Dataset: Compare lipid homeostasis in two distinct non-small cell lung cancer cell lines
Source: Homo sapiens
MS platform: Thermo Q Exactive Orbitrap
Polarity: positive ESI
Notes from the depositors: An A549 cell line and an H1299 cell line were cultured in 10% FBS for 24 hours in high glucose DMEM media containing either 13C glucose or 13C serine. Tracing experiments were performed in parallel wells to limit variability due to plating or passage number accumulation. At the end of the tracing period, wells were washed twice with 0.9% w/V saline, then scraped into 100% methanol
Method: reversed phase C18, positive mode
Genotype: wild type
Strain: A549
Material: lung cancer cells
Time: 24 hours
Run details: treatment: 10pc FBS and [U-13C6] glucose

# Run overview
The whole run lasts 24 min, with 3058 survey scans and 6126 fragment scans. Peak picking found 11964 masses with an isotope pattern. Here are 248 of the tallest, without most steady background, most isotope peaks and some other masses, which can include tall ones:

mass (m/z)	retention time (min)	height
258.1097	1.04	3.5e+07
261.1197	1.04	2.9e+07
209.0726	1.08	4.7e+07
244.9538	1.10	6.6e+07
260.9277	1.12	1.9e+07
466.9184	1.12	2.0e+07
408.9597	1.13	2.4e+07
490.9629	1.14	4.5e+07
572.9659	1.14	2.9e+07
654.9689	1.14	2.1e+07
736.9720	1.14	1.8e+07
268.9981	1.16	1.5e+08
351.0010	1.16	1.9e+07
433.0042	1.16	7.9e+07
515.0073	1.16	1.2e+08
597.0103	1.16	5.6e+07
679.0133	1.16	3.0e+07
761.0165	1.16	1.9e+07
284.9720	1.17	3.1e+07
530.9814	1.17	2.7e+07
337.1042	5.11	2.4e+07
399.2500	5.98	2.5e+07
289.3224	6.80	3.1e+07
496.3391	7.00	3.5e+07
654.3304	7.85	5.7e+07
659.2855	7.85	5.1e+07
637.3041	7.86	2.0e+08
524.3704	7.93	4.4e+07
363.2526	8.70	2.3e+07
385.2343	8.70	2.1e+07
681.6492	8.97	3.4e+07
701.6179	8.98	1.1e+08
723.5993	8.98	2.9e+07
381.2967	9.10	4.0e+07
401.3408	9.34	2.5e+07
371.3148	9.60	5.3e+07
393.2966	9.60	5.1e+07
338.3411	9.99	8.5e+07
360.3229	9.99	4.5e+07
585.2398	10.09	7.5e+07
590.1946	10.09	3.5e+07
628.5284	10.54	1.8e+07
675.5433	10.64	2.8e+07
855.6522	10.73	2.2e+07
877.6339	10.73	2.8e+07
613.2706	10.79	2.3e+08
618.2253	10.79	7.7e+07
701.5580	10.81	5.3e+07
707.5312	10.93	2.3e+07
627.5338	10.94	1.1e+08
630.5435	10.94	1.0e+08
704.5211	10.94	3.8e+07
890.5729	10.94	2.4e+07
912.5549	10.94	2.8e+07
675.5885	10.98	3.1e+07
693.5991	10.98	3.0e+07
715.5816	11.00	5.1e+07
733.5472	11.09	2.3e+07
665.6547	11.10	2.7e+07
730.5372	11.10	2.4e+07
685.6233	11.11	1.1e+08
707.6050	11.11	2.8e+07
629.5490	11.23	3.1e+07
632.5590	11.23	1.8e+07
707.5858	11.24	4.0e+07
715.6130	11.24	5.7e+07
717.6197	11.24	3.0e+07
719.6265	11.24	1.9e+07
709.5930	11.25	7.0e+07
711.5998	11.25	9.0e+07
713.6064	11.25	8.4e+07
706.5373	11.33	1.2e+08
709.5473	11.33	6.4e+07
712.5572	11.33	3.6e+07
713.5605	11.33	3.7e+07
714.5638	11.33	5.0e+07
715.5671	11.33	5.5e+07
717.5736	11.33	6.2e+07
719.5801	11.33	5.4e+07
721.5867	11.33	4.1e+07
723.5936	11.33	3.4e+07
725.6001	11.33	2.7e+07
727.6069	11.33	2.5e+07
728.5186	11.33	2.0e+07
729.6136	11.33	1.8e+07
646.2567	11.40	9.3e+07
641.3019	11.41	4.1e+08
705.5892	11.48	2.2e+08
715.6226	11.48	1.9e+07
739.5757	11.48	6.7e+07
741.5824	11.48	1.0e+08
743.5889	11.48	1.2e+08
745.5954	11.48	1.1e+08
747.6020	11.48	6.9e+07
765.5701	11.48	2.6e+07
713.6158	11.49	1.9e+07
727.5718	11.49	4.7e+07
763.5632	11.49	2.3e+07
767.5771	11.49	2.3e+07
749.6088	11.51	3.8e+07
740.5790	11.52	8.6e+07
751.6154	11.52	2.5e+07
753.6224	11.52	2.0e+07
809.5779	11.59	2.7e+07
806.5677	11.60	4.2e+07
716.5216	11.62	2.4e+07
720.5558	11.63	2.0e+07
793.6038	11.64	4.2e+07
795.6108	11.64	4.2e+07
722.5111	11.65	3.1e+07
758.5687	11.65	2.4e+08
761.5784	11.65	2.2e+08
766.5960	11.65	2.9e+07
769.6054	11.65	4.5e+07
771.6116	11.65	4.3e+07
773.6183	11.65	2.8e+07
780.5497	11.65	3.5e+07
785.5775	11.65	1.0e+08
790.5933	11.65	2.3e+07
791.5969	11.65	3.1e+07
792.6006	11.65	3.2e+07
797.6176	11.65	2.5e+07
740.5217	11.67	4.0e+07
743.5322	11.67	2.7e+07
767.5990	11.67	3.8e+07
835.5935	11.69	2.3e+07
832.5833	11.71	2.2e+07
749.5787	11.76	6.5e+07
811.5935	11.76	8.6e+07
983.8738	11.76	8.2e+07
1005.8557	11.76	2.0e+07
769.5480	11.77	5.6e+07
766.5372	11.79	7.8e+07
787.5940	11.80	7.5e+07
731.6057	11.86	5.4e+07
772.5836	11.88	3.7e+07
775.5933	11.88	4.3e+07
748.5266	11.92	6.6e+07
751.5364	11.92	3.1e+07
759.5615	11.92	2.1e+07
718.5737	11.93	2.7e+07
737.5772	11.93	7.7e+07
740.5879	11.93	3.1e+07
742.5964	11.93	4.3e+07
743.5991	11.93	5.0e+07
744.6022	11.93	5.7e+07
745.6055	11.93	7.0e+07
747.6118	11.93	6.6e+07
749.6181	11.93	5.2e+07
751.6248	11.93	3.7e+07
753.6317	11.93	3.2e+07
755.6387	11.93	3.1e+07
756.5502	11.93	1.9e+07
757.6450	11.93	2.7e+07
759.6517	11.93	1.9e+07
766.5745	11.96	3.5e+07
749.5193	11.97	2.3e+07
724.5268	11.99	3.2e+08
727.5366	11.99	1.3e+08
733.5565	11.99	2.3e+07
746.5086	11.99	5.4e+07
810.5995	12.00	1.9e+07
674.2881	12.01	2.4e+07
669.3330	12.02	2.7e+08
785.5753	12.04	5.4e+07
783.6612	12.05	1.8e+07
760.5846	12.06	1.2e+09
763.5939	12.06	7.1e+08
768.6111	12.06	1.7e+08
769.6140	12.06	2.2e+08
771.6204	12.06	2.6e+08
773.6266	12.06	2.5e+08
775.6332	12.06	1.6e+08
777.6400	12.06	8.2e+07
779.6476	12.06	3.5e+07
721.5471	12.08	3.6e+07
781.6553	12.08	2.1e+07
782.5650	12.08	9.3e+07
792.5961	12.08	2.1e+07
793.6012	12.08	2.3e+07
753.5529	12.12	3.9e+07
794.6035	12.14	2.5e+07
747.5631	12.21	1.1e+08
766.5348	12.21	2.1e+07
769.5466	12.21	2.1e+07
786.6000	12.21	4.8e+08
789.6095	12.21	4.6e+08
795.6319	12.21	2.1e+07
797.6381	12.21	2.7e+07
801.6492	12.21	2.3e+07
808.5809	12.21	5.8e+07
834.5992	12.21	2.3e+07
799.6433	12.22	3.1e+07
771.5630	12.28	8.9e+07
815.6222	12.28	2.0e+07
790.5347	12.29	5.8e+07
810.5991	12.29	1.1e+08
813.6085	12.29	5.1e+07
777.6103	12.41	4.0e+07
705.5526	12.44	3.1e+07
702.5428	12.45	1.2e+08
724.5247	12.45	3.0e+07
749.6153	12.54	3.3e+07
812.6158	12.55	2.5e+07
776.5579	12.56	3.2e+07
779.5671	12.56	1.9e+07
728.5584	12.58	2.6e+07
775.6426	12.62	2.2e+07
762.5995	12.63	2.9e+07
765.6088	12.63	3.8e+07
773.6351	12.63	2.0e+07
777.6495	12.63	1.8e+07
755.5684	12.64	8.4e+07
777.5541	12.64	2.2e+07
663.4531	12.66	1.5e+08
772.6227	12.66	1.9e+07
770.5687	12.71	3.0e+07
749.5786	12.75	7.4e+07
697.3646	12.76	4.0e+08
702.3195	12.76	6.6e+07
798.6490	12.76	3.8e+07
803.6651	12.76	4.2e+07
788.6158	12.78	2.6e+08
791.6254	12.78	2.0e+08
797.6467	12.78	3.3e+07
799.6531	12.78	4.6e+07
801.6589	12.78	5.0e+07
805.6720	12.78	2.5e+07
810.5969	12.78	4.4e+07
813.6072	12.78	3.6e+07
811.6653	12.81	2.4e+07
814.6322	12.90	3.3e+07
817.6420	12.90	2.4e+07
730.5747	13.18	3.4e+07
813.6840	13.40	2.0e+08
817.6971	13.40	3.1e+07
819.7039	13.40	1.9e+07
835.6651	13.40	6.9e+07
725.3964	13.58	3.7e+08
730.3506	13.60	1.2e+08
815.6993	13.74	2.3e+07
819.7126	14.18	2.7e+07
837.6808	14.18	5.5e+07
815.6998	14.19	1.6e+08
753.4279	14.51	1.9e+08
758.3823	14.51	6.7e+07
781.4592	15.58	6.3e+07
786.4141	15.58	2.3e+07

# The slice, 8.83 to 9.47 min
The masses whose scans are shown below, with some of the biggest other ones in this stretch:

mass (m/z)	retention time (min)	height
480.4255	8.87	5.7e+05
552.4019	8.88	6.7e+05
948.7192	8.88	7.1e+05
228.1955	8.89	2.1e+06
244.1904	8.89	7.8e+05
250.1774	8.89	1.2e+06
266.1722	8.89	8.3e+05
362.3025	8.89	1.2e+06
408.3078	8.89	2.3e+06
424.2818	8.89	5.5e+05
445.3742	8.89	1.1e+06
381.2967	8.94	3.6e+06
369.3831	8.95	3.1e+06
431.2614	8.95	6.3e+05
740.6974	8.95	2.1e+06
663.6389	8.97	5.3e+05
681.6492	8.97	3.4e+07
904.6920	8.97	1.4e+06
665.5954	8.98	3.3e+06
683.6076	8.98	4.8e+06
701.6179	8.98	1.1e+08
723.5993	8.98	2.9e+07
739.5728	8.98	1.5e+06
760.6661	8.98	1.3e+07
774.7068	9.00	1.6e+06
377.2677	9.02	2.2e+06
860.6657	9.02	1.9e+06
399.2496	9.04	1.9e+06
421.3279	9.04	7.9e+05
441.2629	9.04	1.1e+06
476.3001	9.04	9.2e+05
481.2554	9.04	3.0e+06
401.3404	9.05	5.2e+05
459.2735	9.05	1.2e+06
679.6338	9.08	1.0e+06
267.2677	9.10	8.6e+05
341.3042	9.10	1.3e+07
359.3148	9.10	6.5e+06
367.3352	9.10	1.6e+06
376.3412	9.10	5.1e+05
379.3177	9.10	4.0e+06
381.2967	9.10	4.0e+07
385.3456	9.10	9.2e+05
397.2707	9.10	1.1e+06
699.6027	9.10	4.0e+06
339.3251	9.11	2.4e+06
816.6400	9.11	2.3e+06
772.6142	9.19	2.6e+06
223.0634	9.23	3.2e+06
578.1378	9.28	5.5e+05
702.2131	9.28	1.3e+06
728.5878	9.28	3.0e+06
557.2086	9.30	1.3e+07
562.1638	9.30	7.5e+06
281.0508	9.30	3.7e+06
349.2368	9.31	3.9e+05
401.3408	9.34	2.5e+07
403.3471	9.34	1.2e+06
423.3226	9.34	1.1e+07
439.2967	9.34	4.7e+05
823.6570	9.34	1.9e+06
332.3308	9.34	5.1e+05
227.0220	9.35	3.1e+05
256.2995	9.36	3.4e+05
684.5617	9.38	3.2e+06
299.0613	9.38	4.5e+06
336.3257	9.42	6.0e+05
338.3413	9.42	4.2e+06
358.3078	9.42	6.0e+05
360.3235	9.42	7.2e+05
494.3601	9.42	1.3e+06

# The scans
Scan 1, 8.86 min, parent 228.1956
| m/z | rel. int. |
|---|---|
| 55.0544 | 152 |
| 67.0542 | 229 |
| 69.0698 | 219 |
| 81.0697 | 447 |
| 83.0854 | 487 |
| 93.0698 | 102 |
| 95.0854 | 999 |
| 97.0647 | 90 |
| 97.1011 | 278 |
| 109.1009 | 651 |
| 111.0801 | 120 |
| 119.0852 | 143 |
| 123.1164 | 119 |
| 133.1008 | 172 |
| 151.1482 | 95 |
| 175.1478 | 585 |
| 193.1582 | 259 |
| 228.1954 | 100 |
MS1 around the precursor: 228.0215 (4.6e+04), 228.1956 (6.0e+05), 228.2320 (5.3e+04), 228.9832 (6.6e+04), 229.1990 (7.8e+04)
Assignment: Ion formula C13H26NO2+; adduct and structure open. Estimated probability 1.00. Likely class: Fatty Acyls.
Peak assignments: 55.0544: C4H7+; 67.0542: C5H7+; 69.0698: C5H9+; 81.0697: C6H9+; 83.0854: C6H11+; 93.0698: C7H9+; 95.0854: C7H11+; 97.0647: C6H9O+; 97.1011: C7H13+; 109.1009: C8H13+; 111.0801: C7H11O+; 119.0852: C9H11+; 123.1164: C9H15+; 133.1008: C10H13+; 151.1482: C11H19+ loss of C2H7NO2; 175.1478: C13H19+ loss of 2 H2O + NH3; 193.1582: C13H21O+ loss of H2O + NH3; 228.1954: C13H26NO2+ (precursor)

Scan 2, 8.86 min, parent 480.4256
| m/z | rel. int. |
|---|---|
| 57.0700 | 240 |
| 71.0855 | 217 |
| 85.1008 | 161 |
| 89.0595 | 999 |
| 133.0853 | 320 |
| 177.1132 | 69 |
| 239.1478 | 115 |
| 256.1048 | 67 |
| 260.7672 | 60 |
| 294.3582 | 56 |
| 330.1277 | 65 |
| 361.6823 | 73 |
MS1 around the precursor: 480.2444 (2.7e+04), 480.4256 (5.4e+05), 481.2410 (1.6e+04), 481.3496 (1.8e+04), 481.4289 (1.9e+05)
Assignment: C26H58NO6+; most likely C26H54O6 as [M+NH4]+. No structure assigned. Estimated probability 0.95. Likely class: Organooxygen compounds.
Possible structures for C26H54O6 [M+NH4]+ (probability): 0.48 2-[2-[2-[2-(2-hexadecoxyethoxy)ethoxy]ethoxy]ethoxy]ethanol, CCCCCCCCCCCCCCCCOCCOCCOCCOCCOCCO; 0.52 not listed
Peak assignments: 57.0700: C4H9+; 71.0855: C5H11+; 85.1008: C6H13+; 239.1478: C10H23O6+

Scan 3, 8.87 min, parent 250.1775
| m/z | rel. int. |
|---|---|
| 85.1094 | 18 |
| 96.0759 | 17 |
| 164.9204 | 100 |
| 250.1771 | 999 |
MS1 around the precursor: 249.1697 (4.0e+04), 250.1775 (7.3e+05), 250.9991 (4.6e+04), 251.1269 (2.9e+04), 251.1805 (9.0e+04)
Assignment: Ion formula C13H25NNaO2+; adduct and structure open. Another ion of the same compound would help confirm this.

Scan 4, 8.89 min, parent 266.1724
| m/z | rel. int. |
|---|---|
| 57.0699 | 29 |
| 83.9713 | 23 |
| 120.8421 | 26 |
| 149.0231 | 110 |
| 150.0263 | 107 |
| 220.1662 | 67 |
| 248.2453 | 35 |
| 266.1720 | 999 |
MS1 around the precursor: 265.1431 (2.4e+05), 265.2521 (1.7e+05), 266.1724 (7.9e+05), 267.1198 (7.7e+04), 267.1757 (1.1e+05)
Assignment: Ion formula C13H25NNaO3+; adduct and structure open. Another ion of the same compound would help confirm this.

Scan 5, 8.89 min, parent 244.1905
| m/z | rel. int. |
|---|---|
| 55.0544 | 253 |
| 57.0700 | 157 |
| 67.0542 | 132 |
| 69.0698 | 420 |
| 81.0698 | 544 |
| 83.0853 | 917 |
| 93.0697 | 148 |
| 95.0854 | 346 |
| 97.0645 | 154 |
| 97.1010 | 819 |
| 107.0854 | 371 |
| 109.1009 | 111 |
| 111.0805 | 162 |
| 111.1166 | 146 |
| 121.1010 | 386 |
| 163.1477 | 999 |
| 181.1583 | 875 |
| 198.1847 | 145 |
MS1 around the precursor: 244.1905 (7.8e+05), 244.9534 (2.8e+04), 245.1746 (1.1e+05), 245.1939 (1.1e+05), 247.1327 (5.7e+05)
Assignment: Ion formula C13H26NO3+; adduct and structure open. Estimated probability 1.00.
Peak assignments: 55.0544: C4H7+; 57.0700: C4H9+; 67.0542: C5H7+; 69.0698: C5H9+; 81.0698: C6H9+; 83.0853: C6H11+; 93.0697: C7H9+; 95.0854: C7H11+; 97.0645: C6H9O+; 97.1010: C7H13+; 107.0854: C8H11+; 109.1009: C8H13+; 111.0805: C7H11O+; 111.1166: C8H15+; 121.1010: C9H13+; 163.1477: C12H19+; 181.1583: C12H21O+ loss of CH5NO2; 198.1847: C12H24NO+ loss of CH2O2

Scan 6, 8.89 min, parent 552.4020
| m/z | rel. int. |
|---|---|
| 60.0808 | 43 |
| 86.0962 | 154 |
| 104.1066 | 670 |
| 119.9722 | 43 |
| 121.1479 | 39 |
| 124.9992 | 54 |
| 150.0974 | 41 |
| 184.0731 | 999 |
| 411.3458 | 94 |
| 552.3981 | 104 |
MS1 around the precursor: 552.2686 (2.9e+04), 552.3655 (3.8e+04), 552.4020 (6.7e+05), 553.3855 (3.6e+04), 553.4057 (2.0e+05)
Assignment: Lipid: LPC 20:0 (C28H58NO7P, [M+H]+).
Peak assignments: 60.0808: C3H10N+; 86.0962: C5H12N+; 104.1066: C5H14NO+; 124.9992: C2H6O4P+; 184.0731: C5H15NO4P+; 411.3458: C25H47O4+; 552.3981: C28H59NO7P+ (precursor)

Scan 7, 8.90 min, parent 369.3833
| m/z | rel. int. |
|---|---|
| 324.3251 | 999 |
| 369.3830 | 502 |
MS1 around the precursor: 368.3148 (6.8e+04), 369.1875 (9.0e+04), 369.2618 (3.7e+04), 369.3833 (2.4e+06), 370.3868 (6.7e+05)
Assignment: [M+H]+ of C23H48N2O; probably Stearamidopropyl dimethylamine, CCCCCCCCCCCCCCCCCC(=O)NCCCN(C)C or a near isomer. Estimated probability 0.74. Likely class: Fatty Acyls.
Peak assignments: 324.3251: C21H42NO+ loss of C2H7N; 369.3830: C23H49N2O+ (precursor)

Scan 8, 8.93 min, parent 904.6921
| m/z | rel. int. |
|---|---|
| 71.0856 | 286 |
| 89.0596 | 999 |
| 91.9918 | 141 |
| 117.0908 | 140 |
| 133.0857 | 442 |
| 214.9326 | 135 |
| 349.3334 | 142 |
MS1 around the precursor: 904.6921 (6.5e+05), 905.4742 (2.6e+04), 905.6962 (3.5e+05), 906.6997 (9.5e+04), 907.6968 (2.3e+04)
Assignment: C46H98NO15+; most likely C46H94O15 as [M+NH4]+. No structure assigned. Estimated probability 0.89. Likely class: Organooxygen compounds.
Possible structures for C46H94O15 [M+NH4]+ (probability): 0.49 CCCCCCCCCCCCCCCCCCOCCOCCOCCOCCOCCOCCOCCOCCOCCOCCOCCOCCOCCOCCO; 0.51 not listed
Peak assignments: 71.0856: C5H11+; 89.0596: C4H9O2+; 117.0908: C6H13O2+; 133.0857: C6H13O3+

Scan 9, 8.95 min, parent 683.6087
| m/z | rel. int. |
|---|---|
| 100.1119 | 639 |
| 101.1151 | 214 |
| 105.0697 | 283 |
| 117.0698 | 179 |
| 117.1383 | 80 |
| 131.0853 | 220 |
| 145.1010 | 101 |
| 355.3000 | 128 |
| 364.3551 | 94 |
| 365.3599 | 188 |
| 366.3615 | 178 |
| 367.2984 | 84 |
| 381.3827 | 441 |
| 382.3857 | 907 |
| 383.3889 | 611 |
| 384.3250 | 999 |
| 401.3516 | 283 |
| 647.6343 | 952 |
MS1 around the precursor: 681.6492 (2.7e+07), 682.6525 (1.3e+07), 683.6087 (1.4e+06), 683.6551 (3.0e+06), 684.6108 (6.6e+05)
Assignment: Small ions: 145.1010 C11H13+, 131.0853 C10H11+, 117.1383 C6H17N2+, 117.0698 C9H9+, 105.0697 C8H9+, 100.1119 C6H14N+. Formula: undetermined. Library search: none. The spectrum may be mixed.

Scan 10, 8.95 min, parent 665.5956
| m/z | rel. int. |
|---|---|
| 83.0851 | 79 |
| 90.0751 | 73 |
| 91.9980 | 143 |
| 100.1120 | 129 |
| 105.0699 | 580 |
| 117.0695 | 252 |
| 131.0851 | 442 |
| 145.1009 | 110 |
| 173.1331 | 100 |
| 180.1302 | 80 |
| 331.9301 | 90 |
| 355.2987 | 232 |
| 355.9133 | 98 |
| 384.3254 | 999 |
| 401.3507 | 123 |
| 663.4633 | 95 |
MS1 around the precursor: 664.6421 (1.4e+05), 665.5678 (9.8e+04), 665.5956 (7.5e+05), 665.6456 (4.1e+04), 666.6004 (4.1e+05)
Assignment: Tentative composition C44H77N2O2+. Estimated probability 0.53.
Possible structures for C44H76N2O2 [M+H]+ (probability): 0.16 CCCCCCCCC=CCCCCCCCC(=O)NCc1cccc(CNC(=O)CCCCCCCC=CCCCCCCCC)c1; 0.05 CCCCCCCCC=CCCCCCCCC(=O)NCc1ccc(CNC(=O)CCCCCCCC=CCCCCCCCC)cc1; 0.79 not listed
Peak assignments: 83.0851: C6H11+; 100.1120: C6H14N+; 105.0699: C8H9+; 117.0695: C9H9+; 131.0851: C10H11+; 145.1009: C11H13+; 173.1331: C13H17+; 355.2987: C25H39O+; 384.3254: C26H42NO+; 401.3507: C26H45N2O+

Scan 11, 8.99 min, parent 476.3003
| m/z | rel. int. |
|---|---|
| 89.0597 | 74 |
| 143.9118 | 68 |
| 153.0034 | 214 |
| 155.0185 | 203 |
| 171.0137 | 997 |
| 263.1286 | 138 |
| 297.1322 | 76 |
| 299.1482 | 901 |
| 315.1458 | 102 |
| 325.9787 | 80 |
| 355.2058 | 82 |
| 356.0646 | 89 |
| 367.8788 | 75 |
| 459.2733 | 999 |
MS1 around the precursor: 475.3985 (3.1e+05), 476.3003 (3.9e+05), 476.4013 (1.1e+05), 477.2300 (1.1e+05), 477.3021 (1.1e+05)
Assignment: Losses from the precursor: NH3 to 459.2733. Small ions: 89.0597 C4H9O2+. Formula: undetermined. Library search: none.

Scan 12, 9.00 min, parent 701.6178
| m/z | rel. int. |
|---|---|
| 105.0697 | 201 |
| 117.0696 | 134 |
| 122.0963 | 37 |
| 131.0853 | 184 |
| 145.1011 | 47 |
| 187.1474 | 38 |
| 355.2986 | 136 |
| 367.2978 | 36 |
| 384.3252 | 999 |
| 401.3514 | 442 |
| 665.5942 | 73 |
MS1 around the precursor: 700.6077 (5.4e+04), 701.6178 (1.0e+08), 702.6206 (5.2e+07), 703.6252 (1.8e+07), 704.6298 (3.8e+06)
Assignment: Tentative composition C44H81N2O4+. Estimated probability 0.67. Likely class: Fatty Acyls.
Possible structures for C44H80N2O4 [M+H]+ (probability): 0.33 CCCCCCC(O)CCCCCCCCCCC(=O)NCc1cccc(CNC(=O)CCCCCCCCCCC(O)CCCCCC)c1; 0.67 not listed
Peak assignments: 105.0697: C8H9+; 117.0696: C9H9+; 131.0853: C10H11+; 145.1011: C11H13+; 355.2986: C25H39O+; 384.3252: C26H42NO+; 401.3514: C26H45N2O+; 665.5942: C44H77N2O2+ loss of 2 H2O

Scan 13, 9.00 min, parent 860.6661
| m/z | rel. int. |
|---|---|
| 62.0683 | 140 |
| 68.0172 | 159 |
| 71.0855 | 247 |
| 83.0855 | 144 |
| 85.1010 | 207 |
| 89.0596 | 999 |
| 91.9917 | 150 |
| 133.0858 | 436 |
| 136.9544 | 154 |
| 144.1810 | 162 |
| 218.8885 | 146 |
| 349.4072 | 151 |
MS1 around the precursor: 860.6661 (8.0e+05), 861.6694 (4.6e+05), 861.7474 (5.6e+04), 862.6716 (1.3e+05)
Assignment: Tentatively CCCCCCCCCCCCCCCCCCOCCOCCOCCOCCOCCOCCOCCOCCOCCOCCOCCOCCOCCO or a related isomer (C44H90O14, [M+NH4]+). Estimated probability 0.59.
Peak assignments: 71.0855: C5H11+; 83.0855: C6H11+; 85.1010: C6H13+; 89.0596: C4H9O2+; 133.0858: C6H13O3+

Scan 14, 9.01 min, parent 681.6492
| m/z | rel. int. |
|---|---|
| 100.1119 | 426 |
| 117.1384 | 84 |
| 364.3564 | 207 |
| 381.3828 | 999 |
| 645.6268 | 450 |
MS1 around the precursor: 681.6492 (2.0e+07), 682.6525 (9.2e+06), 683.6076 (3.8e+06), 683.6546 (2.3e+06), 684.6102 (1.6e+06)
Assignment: Ion formula C42H85N2O4+; adduct and structure open. Estimated probability 1.00.
Peak assignments: 100.1119: C6H14N+; 117.1384: C6H17N2+; 364.3564: C24H46NO+; 381.3828: C24H49N2O+; 645.6268: C42H81N2O2+ loss of 2 H2O

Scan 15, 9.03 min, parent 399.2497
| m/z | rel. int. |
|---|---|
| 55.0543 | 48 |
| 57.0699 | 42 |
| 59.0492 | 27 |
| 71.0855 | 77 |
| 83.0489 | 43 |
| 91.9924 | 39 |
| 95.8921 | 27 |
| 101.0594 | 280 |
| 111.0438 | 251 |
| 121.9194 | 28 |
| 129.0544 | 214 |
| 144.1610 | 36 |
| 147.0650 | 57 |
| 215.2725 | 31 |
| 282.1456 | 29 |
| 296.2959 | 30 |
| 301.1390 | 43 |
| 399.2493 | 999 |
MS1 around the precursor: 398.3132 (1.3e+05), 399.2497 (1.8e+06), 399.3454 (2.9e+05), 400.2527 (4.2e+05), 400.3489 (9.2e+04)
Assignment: Tentatively 1-O-heptyl 2-O-(6-methylheptyl) benzene-1,2-dicarboxylate, CCCCCCCOC(=O)c1ccccc1C(=O)OCCCCCC(C)C or a related isomer (C23H36O4, [M+Na]+). Another ion of the same compound would help confirm this. Estimated probability 0.51.
Peak assignments: 55.0543: C4H7+; 57.0699: C4H9+; 59.0492: C3H7O+; 71.0855: C5H11+; 83.0489: C5H7O+; 101.0594: C5H9O2+; 111.0438: C6H7O2+; 129.0544: C6H9O3+; 147.0650: C6H11O4+; 399.2493: C23H36NaO4+ (precursor)

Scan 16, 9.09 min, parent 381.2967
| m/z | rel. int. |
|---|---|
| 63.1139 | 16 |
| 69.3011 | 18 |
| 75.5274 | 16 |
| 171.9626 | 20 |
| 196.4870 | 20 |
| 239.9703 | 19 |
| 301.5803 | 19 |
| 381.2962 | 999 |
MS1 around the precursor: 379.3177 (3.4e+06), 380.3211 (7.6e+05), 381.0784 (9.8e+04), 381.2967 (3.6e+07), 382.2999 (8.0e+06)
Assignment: Ion formula C21H42NaO4+; adduct and structure open. Another ion of the same compound would help confirm this.

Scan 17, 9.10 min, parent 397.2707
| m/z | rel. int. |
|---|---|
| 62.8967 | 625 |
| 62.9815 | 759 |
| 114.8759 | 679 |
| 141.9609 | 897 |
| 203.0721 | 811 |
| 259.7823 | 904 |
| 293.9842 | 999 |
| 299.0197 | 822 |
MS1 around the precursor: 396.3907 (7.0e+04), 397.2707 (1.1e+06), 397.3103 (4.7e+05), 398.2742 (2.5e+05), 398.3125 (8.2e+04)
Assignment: Comes out with scan 16, and together they fit one molecule, C21H42O4, as [M+Na]+ there and [M+K]+ here. The ion is then C21H42KO4+.

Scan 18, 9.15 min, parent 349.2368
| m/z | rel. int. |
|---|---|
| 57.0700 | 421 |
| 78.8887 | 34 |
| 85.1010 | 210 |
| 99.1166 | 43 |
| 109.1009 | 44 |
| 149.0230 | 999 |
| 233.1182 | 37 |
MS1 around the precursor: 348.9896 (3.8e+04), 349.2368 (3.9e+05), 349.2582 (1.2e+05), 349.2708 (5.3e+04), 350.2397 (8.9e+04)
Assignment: Tentatively 2-O-(8-methylnonyl) 1-O-propyl benzene-1,2-dicarboxylate, CCCOC(=O)c1ccccc1C(=O)OCCCCCCCC(C)C or a related isomer (C21H32O4, [M+H]+). Estimated probability 0.52. Likely class: Benzene and substituted derivatives.
Peak assignments: 57.0700: C4H9+; 85.1010: C6H13+; 99.1166: C7H15+; 109.1009: C8H13+; 149.0230: C8H5O3+

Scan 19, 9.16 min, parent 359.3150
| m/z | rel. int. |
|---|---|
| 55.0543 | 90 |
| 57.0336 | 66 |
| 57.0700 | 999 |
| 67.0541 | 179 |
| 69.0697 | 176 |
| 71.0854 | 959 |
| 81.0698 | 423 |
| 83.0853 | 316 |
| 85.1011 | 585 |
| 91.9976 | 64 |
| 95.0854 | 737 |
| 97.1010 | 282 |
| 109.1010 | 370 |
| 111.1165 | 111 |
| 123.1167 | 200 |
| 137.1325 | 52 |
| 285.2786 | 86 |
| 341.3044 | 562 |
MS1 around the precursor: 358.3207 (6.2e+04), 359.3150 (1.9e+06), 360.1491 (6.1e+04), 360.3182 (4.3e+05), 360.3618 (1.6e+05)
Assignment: Appears at about the same time as scan 16, and together they fit one molecule, C21H42O4, as [M+Na]+ there and [M+H]+ here. Lipid MG 18:0 (C21H42O4, [M+H]+), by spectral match. Branching and the place of the chain on the backbone are not determined. Class: monoacylglycerol.
Peak assignments: 55.0543: C4H7+; 57.0336: C3H5O+; 57.0700: C4H9+; 67.0541: C5H7+; 69.0697: C5H9+; 71.0854: C5H11+; 81.0698: C6H9+; 83.0853: C6H11+; 85.1011: C6H13+; 95.0854: C7H11+; 97.1010: C7H13+; 109.1010: C8H13+; 111.1165: C8H15+; 123.1167: C9H15+; 137.1325: C10H17+; 285.2786: C18H37O2+ loss of C3H6O2; 341.3044: C21H41O3+ loss of H2O

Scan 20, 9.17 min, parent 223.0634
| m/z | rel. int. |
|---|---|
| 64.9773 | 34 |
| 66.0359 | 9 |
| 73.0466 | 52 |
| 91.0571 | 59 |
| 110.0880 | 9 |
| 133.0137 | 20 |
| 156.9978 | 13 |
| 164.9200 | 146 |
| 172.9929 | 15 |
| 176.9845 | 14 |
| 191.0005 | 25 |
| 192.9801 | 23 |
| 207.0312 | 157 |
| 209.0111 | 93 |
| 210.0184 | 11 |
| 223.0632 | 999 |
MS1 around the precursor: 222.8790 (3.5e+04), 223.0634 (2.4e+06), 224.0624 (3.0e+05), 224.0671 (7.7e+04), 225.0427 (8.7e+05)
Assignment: Likely siloxane background ion. Estimated probability 0.95.

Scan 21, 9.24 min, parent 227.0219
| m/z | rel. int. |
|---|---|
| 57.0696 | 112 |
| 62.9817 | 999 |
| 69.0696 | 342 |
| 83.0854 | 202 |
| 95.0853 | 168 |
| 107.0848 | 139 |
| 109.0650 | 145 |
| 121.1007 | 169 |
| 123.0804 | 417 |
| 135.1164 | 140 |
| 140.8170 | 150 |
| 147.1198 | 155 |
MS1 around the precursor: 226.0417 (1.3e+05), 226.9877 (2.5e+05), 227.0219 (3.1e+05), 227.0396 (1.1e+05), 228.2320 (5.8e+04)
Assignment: Small ions: 69.0696 C5H9+, 57.0696 C4H9+. Formula: undetermined. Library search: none. The spectrum may be mixed.

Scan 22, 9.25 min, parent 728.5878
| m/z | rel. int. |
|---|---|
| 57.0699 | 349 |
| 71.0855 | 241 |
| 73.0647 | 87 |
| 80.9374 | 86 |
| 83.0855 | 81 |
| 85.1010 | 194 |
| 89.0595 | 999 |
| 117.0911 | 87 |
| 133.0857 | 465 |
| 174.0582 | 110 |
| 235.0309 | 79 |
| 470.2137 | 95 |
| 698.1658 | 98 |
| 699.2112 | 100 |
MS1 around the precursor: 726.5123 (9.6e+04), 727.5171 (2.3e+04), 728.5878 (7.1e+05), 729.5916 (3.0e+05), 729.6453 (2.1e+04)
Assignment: Tentatively CCCCCCCCCCCCCCCCCCOCCOCCOCCOCCOCCOCCOCCOCCOCCOCCO or a related isomer (C38H78O11, [M+NH4]+). Estimated probability 0.67. Likely class: Organooxygen compounds.
Peak assignments: 57.0699: C4H9+; 71.0855: C5H11+; 73.0647: C4H9O+; 83.0855: C6H11+; 85.1010: C6H13+; 117.0911: C6H13O2+

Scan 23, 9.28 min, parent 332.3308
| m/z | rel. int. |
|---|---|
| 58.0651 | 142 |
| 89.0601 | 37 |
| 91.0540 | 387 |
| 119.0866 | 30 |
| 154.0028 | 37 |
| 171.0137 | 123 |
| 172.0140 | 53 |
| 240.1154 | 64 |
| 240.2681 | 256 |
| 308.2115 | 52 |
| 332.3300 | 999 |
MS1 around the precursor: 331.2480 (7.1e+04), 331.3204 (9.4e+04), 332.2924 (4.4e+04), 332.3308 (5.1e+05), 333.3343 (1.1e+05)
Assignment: Tentatively Benzyl-dimethyl-tetradecylammonium, CCCCCCCCCCCCCC[N+](C)(C)Cc1ccccc1 or a related isomer (C23H42N, [M]+). Estimated probability 0.61. Likely class: Benzene and substituted derivatives.
Peak assignments: 58.0651: C3H8N+; 91.0540: C7H7+; 240.2681: C16H34N+ loss of C7H8; 332.3300: C23H42N+ (precursor)

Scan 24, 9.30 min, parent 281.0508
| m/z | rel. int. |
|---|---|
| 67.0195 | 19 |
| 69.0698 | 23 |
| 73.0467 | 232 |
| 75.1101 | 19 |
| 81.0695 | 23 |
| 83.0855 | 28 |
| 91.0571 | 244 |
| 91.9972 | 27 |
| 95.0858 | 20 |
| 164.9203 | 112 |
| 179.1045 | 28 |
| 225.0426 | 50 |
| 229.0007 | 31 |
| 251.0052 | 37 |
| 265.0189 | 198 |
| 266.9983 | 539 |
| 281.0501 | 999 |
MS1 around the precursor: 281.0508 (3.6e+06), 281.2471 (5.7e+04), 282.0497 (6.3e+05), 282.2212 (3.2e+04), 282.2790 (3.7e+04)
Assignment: Likely siloxane background ion. Estimated probability 0.95.

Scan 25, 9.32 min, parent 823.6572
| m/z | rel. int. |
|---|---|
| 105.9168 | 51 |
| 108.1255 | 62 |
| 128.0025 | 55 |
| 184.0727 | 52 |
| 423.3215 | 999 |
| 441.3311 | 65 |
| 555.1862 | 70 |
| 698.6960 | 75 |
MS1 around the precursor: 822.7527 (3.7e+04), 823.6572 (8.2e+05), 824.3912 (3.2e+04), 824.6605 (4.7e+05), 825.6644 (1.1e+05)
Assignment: Tentative composition C54H88NaO4+. Estimated probability 0.81.
Peak assignments: 423.3215: C27H44NaO2+

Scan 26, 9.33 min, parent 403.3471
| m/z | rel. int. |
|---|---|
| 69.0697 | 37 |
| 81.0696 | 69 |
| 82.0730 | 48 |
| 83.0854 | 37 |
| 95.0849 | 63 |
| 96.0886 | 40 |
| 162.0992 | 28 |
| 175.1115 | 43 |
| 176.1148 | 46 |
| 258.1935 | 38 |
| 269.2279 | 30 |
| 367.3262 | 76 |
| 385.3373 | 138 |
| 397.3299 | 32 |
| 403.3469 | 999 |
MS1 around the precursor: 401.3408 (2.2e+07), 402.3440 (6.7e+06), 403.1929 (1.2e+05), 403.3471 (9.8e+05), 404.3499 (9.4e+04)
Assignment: Losses from the precursor: H2O to 385.3373, 2 H2O to 367.3262. Small ions: 95.0849 C7H11+, 83.0854 C6H11+, 81.0696 C6H9+, 69.0697 C5H9+. Formula: undetermined. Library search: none.

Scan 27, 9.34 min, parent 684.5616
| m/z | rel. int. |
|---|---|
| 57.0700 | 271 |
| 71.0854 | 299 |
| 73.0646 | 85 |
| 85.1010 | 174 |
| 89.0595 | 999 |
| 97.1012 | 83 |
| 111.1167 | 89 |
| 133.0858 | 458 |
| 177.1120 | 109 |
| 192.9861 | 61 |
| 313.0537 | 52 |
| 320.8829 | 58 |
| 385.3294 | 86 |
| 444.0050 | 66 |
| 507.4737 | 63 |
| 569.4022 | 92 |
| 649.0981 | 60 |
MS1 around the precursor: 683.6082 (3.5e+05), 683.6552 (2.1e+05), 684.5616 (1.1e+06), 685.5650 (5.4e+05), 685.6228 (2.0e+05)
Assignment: Tentatively CCCCCCCCCCCCCCCCCCOCCOCCOCCOCCOCCOCCOCCOCCOCCO or a related isomer (C36H74O10, [M+NH4]+). Estimated probability 0.52. Likely class: Organooxygen compounds.
Peak assignments: 57.0700: C4H9+; 71.0854: C5H11+; 73.0646: C4H9O+; 85.1010: C6H13+; 97.1012: C7H13+; 111.1167: C8H15+

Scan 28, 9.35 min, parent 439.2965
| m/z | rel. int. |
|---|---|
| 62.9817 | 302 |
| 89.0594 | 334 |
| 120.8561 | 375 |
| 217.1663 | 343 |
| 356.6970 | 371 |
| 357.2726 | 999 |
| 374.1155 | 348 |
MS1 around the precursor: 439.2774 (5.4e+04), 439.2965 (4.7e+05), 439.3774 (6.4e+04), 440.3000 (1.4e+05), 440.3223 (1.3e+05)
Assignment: Ion formula C27H44KO2+; adduct and structure open. Another ion of the same compound would help confirm this. Some main peaks are unassigned, so the spectrum may be mixed.

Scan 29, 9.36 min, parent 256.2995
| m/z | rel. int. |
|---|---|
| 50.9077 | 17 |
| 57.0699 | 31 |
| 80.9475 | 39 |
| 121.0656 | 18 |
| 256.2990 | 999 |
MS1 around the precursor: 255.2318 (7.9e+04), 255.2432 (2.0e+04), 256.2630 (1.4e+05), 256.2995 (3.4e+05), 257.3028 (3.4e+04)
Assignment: Tentative composition C17H38N+.

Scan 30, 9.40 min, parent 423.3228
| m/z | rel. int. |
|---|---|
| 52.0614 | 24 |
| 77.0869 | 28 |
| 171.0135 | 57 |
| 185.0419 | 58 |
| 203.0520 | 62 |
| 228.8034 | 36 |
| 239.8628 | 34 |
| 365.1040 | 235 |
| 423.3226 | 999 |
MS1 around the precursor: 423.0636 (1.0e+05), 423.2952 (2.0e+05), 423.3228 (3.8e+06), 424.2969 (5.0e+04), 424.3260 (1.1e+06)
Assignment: Elutes with scan 28, and the two masses fit one molecule, C27H44O2, as [M+K]+ there and [M+Na]+ here. That would make the ion C27H44NaO2+.

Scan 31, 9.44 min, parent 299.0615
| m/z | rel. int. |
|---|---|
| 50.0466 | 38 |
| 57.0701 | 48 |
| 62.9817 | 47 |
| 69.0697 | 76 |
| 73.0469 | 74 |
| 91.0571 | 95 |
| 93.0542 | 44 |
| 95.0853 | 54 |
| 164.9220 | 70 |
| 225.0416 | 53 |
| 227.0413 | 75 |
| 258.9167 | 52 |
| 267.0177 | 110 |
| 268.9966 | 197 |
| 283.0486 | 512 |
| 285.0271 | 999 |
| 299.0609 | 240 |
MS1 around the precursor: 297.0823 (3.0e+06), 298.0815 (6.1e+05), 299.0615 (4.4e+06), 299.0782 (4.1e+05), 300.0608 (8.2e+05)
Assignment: Small ions: 95.0853 C7H11+, 69.0697 C5H9+. Formula: undetermined. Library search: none.

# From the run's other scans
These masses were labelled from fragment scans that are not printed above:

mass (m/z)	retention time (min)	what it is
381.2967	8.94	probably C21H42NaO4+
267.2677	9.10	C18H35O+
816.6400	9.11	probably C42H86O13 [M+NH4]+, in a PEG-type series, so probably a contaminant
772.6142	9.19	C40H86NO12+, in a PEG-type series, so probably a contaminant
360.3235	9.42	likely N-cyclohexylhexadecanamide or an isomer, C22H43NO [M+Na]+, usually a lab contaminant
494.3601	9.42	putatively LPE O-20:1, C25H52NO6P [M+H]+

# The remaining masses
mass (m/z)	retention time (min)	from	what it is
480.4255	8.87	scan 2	probably C26H54O6 [M+NH4]+
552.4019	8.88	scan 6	LPC 20:0, C28H58NO7P [M+H]+
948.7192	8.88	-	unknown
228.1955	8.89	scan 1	C13H26NO2+
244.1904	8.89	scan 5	C13H26NO3+
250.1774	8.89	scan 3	probably C13H25NNaO2+
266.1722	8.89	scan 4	probably C13H25NNaO3+
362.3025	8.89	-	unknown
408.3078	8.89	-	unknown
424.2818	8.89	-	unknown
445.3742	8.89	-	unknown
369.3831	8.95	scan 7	likely Stearamidopropyl dimethylamine or an isomer, C23H48N2O [M+H]+, usually a lab contaminant
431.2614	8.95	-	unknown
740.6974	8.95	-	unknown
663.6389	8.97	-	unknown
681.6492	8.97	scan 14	C42H85N2O4+
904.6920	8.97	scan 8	probably C46H94O15 [M+NH4]+
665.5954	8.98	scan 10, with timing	probably [M+H-2H2O]+ of the molecule that gives 701.6179 (tentatively C44H80N2O4)
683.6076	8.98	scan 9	unknown
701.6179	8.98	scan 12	tentatively C44H81N2O4+, which with 723.5993, 739.5728 and 665.5954 fits [M+H]+ of C44H80N2O4
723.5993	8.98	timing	probably [M+Na]+ of the molecule that gives 701.6179 (tentatively C44H80N2O4)
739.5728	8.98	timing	probably [M+K]+ of the molecule that gives 701.6179 (tentatively C44H80N2O4)
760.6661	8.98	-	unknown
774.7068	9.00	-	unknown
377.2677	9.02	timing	probably [M+H]+ of the molecule that gives 399.2496 (C23H36O4), usually a lab contaminant
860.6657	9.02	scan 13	tentatively CCCCCCCCCCCCCCCCCCOCCOCCOCCOCCOCCOCCOCCOCCOCCOCCOCCOCCOCCO or an isomer, C44H90O14 [M+NH4]+, usually a lab contaminant
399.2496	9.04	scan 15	tentatively 1-O-heptyl 2-O-(6-methylheptyl) benzene-1,2-dicarboxylate or an isomer, C23H36O4 [M+Na]+, usually a lab contaminant
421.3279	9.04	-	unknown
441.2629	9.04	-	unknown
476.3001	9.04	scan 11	unknown
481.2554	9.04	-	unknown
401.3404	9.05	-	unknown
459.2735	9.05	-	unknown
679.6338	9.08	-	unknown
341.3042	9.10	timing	probably [M+H-H2O]+ of the molecule that gives 359.3148 (putatively MG 18:0)
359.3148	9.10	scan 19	putatively MG 18:0, C21H42O4 [M+H]+
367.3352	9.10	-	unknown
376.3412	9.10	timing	probably [M+NH4]+ of the molecule that gives 359.3148 (putatively MG 18:0)
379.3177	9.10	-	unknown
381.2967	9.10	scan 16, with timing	probably [M+Na]+ of the molecule that gives 359.3148 (putatively MG 18:0)
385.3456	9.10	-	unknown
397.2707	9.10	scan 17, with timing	probably [M+K]+ of the molecule that gives 359.3148 (putatively MG 18:0)
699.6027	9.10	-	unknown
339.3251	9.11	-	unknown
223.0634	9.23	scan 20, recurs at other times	probably a siloxane background ion (perhaps background, or a peak's tail)
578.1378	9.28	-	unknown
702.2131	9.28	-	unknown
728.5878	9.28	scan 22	tentatively CCCCCCCCCCCCCCCCCCOCCOCCOCCOCCOCCOCCOCCOCCOCCOCCO or an isomer, C38H78O11 [M+NH4]+, usually a lab contaminant
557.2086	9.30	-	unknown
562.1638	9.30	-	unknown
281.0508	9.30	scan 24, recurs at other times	probably a siloxane background ion (perhaps background, or a peak's tail)
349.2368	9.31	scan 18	tentatively 2-O-(8-methylnonyl) 1-O-propyl benzene-1,2-dicarboxylate or an isomer, C21H32O4 [M+H]+, usually a lab contaminant
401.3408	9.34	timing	probably [M+H]+ of the molecule that gives 439.2967 (C27H44O2)
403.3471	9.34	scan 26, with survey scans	probably an isotope peak of 401.3408
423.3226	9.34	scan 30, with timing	probably [M+Na]+ of the molecule that gives 439.2967 (C27H44O2)
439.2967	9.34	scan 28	probably C27H44KO2+ (the spectrum may be mixed), which with 401.3408, 423.3226 and 823.6570 fits [M+K]+ of C27H44O2
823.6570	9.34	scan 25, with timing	probably [2M+Na]+ of the molecule that gives 439.2967 (C27H44O2)
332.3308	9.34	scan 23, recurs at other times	tentatively Benzyl-dimethyl-tetradecylammonium or an isomer, C23H42N [M]+, usually a lab contaminant (perhaps background, or a peak's tail)
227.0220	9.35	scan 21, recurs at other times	unknown (perhaps background, or a peak's tail)
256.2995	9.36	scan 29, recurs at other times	tentatively C17H38N+ (perhaps background, or a peak's tail)
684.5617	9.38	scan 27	tentatively CCCCCCCCCCCCCCCCCCOCCOCCOCCOCCOCCOCCOCCOCCOCCO or an isomer, C36H74O10 [M+NH4]+, usually a lab contaminant
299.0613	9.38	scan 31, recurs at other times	unknown (perhaps background, or a peak's tail)
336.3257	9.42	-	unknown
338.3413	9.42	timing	probably [M+H]+ of the molecule that gives 360.3235 (likely N-cyclohexylhexadecanamide or an isomer), usually a lab contaminant
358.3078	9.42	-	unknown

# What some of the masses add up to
- At 8.98 min, 4 masses probably come from one molecule, C44H80N2O4: 701.6179 [M+H]+, 723.5993 [M+Na]+, 739.5728 [M+K]+ and 665.5954 [M+H-2H2O]+.
- At 9.04 min, 2 masses probably come from one molecule, tentatively 1-O-heptyl 2-O-(6-methylheptyl) benzene-1,2-dicarboxylate or an isomer (C23H36O4), usually a lab contaminant: 399.2496 [M+Na]+ and 377.2677 [M+H]+.
- At 9.10 min, 5 masses probably come from one molecule, putatively MG 18:0 (C21H42O4): 359.3148 [M+H]+, 381.2967 [M+Na]+, 376.3412 [M+NH4]+, 397.2707 [M+K]+ and 341.3042 [M+H-H2O]+.
- At 9.34 min, 4 masses probably come from one molecule, C27H44O2: 439.2967 [M+K]+, 401.3408 [M+H]+, 423.3226 [M+Na]+ and 823.6570 [2M+Na]+.
- At 9.42 min, 2 masses probably come from one molecule, likely N-cyclohexylhexadecanamide or an isomer (C22H43NO), usually a lab contaminant: 360.3235 [M+Na]+ and 338.3413 [M+H]+.